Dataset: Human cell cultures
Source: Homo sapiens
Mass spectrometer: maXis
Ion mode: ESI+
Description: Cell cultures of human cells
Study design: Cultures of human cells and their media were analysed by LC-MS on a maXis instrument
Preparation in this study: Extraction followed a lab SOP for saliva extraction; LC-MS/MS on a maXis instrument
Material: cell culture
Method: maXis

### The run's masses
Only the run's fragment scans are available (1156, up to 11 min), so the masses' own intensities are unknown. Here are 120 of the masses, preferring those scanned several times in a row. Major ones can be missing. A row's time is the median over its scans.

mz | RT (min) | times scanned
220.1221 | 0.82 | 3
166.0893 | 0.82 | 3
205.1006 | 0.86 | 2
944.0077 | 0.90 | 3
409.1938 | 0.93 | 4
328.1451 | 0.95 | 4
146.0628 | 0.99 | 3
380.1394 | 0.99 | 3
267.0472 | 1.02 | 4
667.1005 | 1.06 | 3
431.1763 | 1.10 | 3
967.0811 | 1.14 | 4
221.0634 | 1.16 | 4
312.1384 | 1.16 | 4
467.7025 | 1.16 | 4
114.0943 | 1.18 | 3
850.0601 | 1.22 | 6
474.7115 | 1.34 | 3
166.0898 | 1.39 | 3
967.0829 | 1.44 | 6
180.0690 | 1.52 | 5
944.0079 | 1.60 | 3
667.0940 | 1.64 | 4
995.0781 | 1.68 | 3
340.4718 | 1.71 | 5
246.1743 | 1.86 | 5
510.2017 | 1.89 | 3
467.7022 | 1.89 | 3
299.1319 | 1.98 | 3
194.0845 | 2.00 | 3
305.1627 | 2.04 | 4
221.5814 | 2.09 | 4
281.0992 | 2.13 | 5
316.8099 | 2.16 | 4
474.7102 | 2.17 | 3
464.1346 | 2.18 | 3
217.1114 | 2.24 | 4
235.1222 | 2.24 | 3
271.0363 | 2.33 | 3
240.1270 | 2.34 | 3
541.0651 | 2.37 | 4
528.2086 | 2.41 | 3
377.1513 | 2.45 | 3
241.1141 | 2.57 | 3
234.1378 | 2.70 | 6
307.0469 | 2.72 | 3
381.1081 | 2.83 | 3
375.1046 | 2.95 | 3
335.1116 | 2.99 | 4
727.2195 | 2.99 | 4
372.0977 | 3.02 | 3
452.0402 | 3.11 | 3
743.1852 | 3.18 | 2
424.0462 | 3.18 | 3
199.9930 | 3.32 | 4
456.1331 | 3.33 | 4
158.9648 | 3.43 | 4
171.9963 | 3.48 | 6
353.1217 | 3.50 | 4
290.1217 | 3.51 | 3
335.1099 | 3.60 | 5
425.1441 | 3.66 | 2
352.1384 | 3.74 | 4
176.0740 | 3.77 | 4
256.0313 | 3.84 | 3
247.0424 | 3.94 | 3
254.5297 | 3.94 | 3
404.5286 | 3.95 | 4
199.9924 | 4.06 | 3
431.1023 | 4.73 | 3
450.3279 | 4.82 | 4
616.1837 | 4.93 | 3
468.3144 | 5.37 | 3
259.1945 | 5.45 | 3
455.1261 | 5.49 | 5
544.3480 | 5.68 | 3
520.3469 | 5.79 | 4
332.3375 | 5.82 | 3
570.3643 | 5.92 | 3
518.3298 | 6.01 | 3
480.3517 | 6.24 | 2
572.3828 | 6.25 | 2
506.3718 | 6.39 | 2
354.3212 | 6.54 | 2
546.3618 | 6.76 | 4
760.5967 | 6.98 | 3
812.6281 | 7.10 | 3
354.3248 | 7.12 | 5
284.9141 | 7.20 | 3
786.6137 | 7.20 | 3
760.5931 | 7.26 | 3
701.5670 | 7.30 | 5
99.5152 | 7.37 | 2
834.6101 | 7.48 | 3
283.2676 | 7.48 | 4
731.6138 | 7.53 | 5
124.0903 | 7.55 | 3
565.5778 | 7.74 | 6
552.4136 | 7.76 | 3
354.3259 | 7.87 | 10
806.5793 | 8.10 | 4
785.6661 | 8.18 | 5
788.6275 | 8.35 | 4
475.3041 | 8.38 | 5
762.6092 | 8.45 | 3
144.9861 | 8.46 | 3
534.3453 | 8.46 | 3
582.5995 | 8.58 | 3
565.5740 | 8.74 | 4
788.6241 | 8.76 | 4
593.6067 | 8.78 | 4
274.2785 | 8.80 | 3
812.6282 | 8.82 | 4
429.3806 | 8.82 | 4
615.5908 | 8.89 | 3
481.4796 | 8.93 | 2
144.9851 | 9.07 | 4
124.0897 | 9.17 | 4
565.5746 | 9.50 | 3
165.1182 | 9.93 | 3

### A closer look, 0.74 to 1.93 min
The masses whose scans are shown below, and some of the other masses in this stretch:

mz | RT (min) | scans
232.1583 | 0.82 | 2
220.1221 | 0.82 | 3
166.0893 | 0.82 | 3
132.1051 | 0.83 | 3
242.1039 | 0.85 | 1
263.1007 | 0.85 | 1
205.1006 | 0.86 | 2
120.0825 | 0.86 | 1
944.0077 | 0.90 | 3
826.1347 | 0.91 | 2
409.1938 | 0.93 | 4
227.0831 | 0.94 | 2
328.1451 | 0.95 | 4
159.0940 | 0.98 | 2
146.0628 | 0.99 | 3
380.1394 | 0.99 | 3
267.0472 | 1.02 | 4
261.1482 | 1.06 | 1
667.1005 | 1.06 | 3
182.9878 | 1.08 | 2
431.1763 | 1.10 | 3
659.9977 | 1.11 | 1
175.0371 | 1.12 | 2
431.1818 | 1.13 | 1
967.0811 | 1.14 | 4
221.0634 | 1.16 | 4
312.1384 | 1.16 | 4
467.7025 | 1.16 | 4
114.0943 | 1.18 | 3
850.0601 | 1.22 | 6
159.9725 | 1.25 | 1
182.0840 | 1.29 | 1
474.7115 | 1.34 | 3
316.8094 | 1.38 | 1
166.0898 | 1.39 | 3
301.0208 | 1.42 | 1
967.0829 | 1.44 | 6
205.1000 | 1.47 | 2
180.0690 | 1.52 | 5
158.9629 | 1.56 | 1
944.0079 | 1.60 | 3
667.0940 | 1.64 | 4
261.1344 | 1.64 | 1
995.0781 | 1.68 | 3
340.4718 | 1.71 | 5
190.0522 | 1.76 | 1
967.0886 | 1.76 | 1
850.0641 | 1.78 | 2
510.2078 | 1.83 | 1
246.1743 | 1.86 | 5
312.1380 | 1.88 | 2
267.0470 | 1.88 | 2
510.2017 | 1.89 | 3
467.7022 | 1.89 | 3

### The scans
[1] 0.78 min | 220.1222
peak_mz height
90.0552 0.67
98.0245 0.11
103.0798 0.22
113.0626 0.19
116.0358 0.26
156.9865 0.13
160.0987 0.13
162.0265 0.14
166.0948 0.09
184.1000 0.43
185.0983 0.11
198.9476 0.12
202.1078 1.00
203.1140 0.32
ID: Likely pantothenic acid, CC(C)(CO)C(O)C(=O)NCCC(=O)O (C9H17NO5, [M+H]+). Confidence 0.90.
Peak assignments: 90.0552: C3H8NO2+ loss of C6H10O3; 98.0245: C4H4NO2+; 116.0358: C4H6NO3+ (piece *C(=O)NCCC(=O)O); 160.0987: C7H14NO3+ (piece *CNC(=O)C(O)C(C)(C)CO); 202.1078: C9H16NO4+ loss of H2O
Candidates for C9H17NO5 [M+H]+, with the chance of each: pantothenic acid, CC(C)(CO)C(O)C(=O)NCCC(=O)O, p=0.90; something else, p=0.10

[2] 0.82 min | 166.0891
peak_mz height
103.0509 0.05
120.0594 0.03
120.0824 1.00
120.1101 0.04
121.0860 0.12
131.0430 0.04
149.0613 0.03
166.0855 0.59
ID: Best structure, with high confidence: Phenylalanine, NC(Cc1ccccc1)C(=O)O (C9H11NO2, [M+H]+). Confidence 0.92. Class: Carboxylic acids and derivatives.
Peak assignments: 120.0824: C8H10N+ phenylalanine immonium; 166.0855: C9H12NO2+ (precursor)
Candidates for C9H11NO2 [M+H]+, with the chance of each: Phenylalanine, NC(Cc1ccccc1)C(=O)O, p=0.92; something else, p=0.08

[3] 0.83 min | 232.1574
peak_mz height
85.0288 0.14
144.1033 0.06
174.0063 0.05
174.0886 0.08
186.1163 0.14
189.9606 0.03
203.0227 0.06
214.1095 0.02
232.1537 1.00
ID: Best ion formula, uncertain: C11H22NO4+. This scan alone may not settle the call.

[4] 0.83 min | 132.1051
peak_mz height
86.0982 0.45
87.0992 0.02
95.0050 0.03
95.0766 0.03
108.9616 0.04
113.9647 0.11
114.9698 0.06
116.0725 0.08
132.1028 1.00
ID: Losses from the precursor: CH2O2 to 86.0982. Small ions: 116.0725 C5H10NO2+, 86.0982 C5H12N+.

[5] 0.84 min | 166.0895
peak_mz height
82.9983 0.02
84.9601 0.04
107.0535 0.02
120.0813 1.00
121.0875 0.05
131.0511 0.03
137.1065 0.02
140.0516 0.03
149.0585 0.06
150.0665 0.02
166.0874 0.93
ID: Best structure, with high confidence: Phenylalanine, NC(Cc1ccccc1)C(=O)O (C9H11NO2, [M+H]+). Confidence 0.92. Class: Carboxylic acids and derivatives.
Peak assignments: 120.0813: C8H10N+ phenylalanine immonium; 166.0874: C9H12NO2+ (precursor)
Candidates for C9H11NO2 [M+H]+, with the chance of each: Phenylalanine, NC(Cc1ccccc1)C(=O)O, p=0.92; something else, p=0.08

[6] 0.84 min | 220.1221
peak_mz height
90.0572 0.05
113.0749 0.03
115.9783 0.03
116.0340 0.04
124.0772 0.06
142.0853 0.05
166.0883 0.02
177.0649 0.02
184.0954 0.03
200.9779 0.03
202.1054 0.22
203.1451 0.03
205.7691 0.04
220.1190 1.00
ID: Composition C9H18NO5+; not identified further. This scan alone may not settle the call.

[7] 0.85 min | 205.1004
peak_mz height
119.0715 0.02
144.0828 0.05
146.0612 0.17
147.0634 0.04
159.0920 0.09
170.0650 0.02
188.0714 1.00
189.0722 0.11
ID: Likely Tryptophan, NC(Cc1c[nH]c2ccccc12)C(=O)O (C11H12N2O2, [M+H]+). Confidence 0.83.
Peak assignments: 144.0828: C10H10N+ loss of CH3NO2; 146.0612: C9H8NO+ loss of C2H5NO; 159.0920: C10H11N2+ tryptophan immonium; 188.0714: C11H10NO2+ loss of NH3
Candidates for C11H12N2O2 [M+H]+, with the chance of each: Tryptophan, NC(Cc1c[nH]c2ccccc12)C(=O)O, p=0.83; something else, p=0.17

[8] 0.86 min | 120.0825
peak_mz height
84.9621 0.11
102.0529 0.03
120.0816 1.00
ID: Best ion formula, uncertain: C8H10N+. Possibly formed in the source.

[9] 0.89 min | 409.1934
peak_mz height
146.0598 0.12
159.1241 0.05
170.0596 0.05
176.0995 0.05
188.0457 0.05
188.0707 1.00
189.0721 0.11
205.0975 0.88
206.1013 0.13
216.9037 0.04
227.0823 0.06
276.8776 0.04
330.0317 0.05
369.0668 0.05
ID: Elutes with scan 7, and together they fit one molecule, C11H12N2O2, as [M+H]+ there and [2M+H]+ here. The ion is then C22H25N4O4+.
Peak assignments: 146.0598: C9H8NO+; 159.1241: C6H15N4O+; 188.0457: C9H6N3O2+; 188.0707: C11H10NO2+; 205.0975: C11H13N2O2+; 227.0823: C13H11N2O2+ loss of C9H14N2O2

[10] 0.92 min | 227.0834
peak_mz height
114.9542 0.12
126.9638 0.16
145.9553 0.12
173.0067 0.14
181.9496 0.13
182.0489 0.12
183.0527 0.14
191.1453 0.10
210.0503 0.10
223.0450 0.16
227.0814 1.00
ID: Best ion formula, uncertain: C11H12N2NaO2+. Another ion of the same compound would help confirm this.

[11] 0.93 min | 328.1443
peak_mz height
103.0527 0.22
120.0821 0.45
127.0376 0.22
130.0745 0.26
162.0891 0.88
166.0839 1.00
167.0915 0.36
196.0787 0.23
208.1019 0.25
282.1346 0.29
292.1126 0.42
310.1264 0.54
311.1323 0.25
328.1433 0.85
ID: Best ion formula, uncertain: C15H22NO7+. This spectrum alone may not be enough to confirm it. Confidence 0.56.
Peak assignments: 120.0821: C8H10N+; 167.0915: C6H15O5+ loss of C9H7NO2; 196.0787: C13H10NO+; 282.1346: C14H20NO5+ loss of CH2O2; 310.1264: C15H20NO6+ loss of H2O; 328.1433: C15H22NO7+ (precursor)

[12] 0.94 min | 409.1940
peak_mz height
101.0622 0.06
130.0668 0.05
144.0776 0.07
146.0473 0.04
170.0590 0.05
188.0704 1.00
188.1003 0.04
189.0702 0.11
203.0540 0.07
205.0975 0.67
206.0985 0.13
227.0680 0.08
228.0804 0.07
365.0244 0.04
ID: Elutes with scan 7, and together they fit one molecule, C11H12N2O2, as [M+H]+ there and [2M+H]+ here. So this ion is probably C22H25N4O4+.
Peak assignments: 130.0668: C9H8N+; 144.0776: C5H10N3O2+; 188.0704: C11H10NO2+; 189.0702: C15H9+; 205.0975: C11H13N2O2+; 228.0804: C17H10N+ loss of C5H15N3O4

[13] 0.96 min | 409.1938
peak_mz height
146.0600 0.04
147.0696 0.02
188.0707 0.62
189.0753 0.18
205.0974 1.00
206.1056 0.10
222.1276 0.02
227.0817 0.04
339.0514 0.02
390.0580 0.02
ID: Comes out with scan 7, and the two masses fit one molecule, C11H12N2O2, as [M+H]+ there and [2M+H]+ here. That would make the ion C22H25N4O4+.
Peak assignments: 146.0600: C9H8NO+; 188.0707: C11H10NO2+; 205.0974: C11H13N2O2+; 227.0817: C13H11N2O2+ loss of C9H14N2O2

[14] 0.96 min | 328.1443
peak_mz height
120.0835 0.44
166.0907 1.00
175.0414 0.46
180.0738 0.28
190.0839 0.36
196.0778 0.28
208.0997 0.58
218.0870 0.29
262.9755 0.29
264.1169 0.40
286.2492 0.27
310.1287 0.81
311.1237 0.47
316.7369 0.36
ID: Best ion formula, uncertain: C15H22NO7+. This spectrum alone may not be enough to confirm it.

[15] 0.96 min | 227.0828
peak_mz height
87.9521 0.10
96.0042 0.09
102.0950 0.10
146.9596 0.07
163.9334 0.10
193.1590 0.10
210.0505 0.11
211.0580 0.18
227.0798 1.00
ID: Composition C11H12N2NaO2+; not identified further. Another ion of the same compound would help confirm this.

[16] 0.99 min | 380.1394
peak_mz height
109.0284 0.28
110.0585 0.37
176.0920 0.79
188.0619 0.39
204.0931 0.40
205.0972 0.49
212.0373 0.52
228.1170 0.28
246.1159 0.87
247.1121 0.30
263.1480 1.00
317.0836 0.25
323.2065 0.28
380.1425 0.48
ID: Unassigned.

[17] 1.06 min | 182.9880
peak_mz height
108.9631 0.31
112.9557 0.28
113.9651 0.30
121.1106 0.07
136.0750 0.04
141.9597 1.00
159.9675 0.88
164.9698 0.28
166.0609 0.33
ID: Reads as inorganic or metal-containing ion. Confidence 0.80.

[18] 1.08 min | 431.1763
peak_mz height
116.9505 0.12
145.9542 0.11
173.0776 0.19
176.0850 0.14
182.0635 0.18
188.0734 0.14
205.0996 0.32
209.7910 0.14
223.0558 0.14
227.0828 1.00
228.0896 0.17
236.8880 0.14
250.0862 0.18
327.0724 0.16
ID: Best ion formula, uncertain: C22H24N4NaO4+. This scan alone may not settle the call. Confidence 0.69.
Peak assignments: 188.0734: C11H10NO2+; 327.0724: C18H12N2NaO3+ loss of C4H12N2O

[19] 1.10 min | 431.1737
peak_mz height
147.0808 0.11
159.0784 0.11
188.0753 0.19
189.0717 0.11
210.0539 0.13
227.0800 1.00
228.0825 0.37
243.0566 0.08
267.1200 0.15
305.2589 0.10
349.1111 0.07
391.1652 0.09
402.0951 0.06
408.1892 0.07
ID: Best ion formula, uncertain: C22H24N4NaO4+. This scan alone may not settle the call. Confidence 0.71.
Peak assignments: 147.0808: C10H11O+; 189.0717: C15H9+; 391.1652: C21H24N2NaO4+ loss of CN2

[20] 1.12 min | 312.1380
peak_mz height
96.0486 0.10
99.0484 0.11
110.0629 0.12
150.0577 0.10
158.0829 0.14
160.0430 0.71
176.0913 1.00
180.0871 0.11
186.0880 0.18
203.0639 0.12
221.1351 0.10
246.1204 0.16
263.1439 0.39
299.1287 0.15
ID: Unassigned.

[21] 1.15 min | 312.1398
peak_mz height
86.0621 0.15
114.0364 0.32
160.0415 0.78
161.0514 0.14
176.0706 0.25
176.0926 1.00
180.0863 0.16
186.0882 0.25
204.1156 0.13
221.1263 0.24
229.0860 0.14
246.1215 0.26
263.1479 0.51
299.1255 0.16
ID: Small ions: 86.0621 C4H8NO+.

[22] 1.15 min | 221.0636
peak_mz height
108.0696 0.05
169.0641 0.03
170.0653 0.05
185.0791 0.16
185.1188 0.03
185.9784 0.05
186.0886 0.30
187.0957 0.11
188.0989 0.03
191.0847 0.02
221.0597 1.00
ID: Probably not a sample metabolite as such: calcium adduct ion, CaC9H13N2O2+. This scan alone may not settle the call. Confidence 0.60.

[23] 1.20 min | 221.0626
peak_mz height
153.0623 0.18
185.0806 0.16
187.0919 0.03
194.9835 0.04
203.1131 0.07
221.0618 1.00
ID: Composition C10H10ClN4+; not identified further. This scan alone may not settle the call.

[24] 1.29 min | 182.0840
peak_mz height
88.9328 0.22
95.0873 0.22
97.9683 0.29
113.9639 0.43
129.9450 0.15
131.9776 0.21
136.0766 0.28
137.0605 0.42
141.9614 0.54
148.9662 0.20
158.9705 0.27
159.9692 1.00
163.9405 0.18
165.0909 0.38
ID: Losses from the precursor: CH3NO to 137.0605, CH2O2 to 136.0766. Small ions: 95.0873 C7H11+.

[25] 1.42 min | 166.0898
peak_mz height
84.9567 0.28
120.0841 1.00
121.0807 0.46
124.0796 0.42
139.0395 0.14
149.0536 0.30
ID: Losses from the precursor: C2H2O to 124.0796, CH2O2 to 120.0841.

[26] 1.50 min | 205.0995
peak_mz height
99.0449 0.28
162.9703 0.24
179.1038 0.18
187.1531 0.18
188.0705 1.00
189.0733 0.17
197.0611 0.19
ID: Best ion formula, uncertain: C11H13N2O2+. Confidence 0.65.
Peak assignments: 99.0449: C5H7O2+ loss of C6H6N2; 188.0705: C11H10NO2+ loss of NH3

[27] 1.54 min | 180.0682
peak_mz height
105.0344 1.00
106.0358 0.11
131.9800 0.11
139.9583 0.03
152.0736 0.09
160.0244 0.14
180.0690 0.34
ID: Composition C9H10NO3+; not identified further. This scan alone may not settle the call. Confidence 0.95.
Peak assignments: 105.0344: C7H5O+ loss of C2H5NO2

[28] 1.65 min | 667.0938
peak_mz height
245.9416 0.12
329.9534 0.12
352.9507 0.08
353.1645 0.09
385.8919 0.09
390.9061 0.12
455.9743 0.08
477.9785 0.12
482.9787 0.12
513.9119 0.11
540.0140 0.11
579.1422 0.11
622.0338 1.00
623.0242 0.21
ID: Losses from the precursor: C2H7N to 622.0338.

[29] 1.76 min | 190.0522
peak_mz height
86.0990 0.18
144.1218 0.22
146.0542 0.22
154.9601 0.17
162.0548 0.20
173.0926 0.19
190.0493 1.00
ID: Best ion formula, uncertain: C10H8NO3+.

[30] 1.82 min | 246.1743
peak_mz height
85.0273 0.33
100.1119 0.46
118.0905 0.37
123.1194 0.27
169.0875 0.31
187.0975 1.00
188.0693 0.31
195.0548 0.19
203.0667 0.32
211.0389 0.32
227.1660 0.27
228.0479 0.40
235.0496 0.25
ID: Best ion formula, uncertain: C12H24NO4+. This scan alone may not settle the call.

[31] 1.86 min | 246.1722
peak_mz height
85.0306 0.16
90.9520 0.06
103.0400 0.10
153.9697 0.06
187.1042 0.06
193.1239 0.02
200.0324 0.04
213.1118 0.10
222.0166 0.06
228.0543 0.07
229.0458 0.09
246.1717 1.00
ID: Best ion formula, uncertain: C12H24NO4+. This scan alone may not settle the call.

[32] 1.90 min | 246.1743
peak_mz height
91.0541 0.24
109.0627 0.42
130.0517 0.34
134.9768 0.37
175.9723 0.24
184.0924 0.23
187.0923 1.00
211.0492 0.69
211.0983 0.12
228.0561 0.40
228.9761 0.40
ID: Best ion formula, uncertain: C12H24NO4+. This scan alone may not settle the call.

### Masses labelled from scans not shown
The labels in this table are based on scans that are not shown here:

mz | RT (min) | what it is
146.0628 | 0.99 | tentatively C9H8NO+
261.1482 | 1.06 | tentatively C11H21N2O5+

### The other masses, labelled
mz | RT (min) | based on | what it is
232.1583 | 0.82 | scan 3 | tentatively C11H22NO4+
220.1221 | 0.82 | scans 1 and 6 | likely pantothenic acid, C9H17NO5 [M+H]+
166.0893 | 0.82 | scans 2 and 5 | Phenylalanine, C9H11NO2 [M+H]+
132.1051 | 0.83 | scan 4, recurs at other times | unknown (perhaps background, or a peak's tail)
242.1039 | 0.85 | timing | probably [M+Na]+ of the molecule that gives 220.1221 (likely pantothenic acid)
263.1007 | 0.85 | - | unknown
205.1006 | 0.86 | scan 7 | likely Tryptophan, C11H12N2O2 [M+H]+
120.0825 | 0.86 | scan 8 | tentatively C8H10N+
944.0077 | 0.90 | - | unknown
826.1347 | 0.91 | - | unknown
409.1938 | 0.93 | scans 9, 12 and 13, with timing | probably [2M+H]+ of the molecule that gives 205.1006 (likely Tryptophan)
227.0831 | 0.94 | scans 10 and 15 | tentatively C11H12N2NaO2+
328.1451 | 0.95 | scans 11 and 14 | tentatively C15H22NO7+
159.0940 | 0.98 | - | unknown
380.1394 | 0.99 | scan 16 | unknown
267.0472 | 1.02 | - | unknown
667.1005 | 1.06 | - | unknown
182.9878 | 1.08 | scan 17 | probably an inorganic or metal-containing ion
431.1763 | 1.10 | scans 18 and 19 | tentatively C22H24N4NaO4+
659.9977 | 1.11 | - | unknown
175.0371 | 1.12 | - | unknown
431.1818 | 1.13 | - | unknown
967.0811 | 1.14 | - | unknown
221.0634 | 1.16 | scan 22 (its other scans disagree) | probably a calcium adduct ion
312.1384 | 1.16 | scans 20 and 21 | unknown
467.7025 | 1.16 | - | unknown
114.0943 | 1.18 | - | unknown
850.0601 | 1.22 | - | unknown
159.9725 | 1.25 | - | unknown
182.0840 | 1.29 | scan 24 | unknown
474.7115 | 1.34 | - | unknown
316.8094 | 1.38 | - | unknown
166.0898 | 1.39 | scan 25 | unknown
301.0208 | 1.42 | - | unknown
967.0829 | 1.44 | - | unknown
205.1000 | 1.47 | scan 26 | tentatively C11H13N2O2+
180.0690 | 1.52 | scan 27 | probably C9H10NO3+
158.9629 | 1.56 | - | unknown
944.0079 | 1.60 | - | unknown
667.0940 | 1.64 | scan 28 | unknown
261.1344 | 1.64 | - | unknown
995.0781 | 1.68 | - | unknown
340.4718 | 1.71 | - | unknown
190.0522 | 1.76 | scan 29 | tentatively C10H8NO3+
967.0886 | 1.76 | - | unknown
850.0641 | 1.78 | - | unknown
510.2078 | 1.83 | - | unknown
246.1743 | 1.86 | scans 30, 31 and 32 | tentatively C12H24NO4+
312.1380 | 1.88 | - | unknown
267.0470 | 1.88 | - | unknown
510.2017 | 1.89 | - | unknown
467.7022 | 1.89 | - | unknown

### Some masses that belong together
- At 0.82 min, 2 masses probably come from one molecule, likely pantothenic acid (C9H17NO5): 220.1221 [M+H]+ and 242.1039 [M+Na]+.
- At 0.86 min, 2 masses probably come from one molecule, likely Tryptophan (C11H12N2O2): 205.1006 [M+H]+ and 409.1938 [2M+H]+.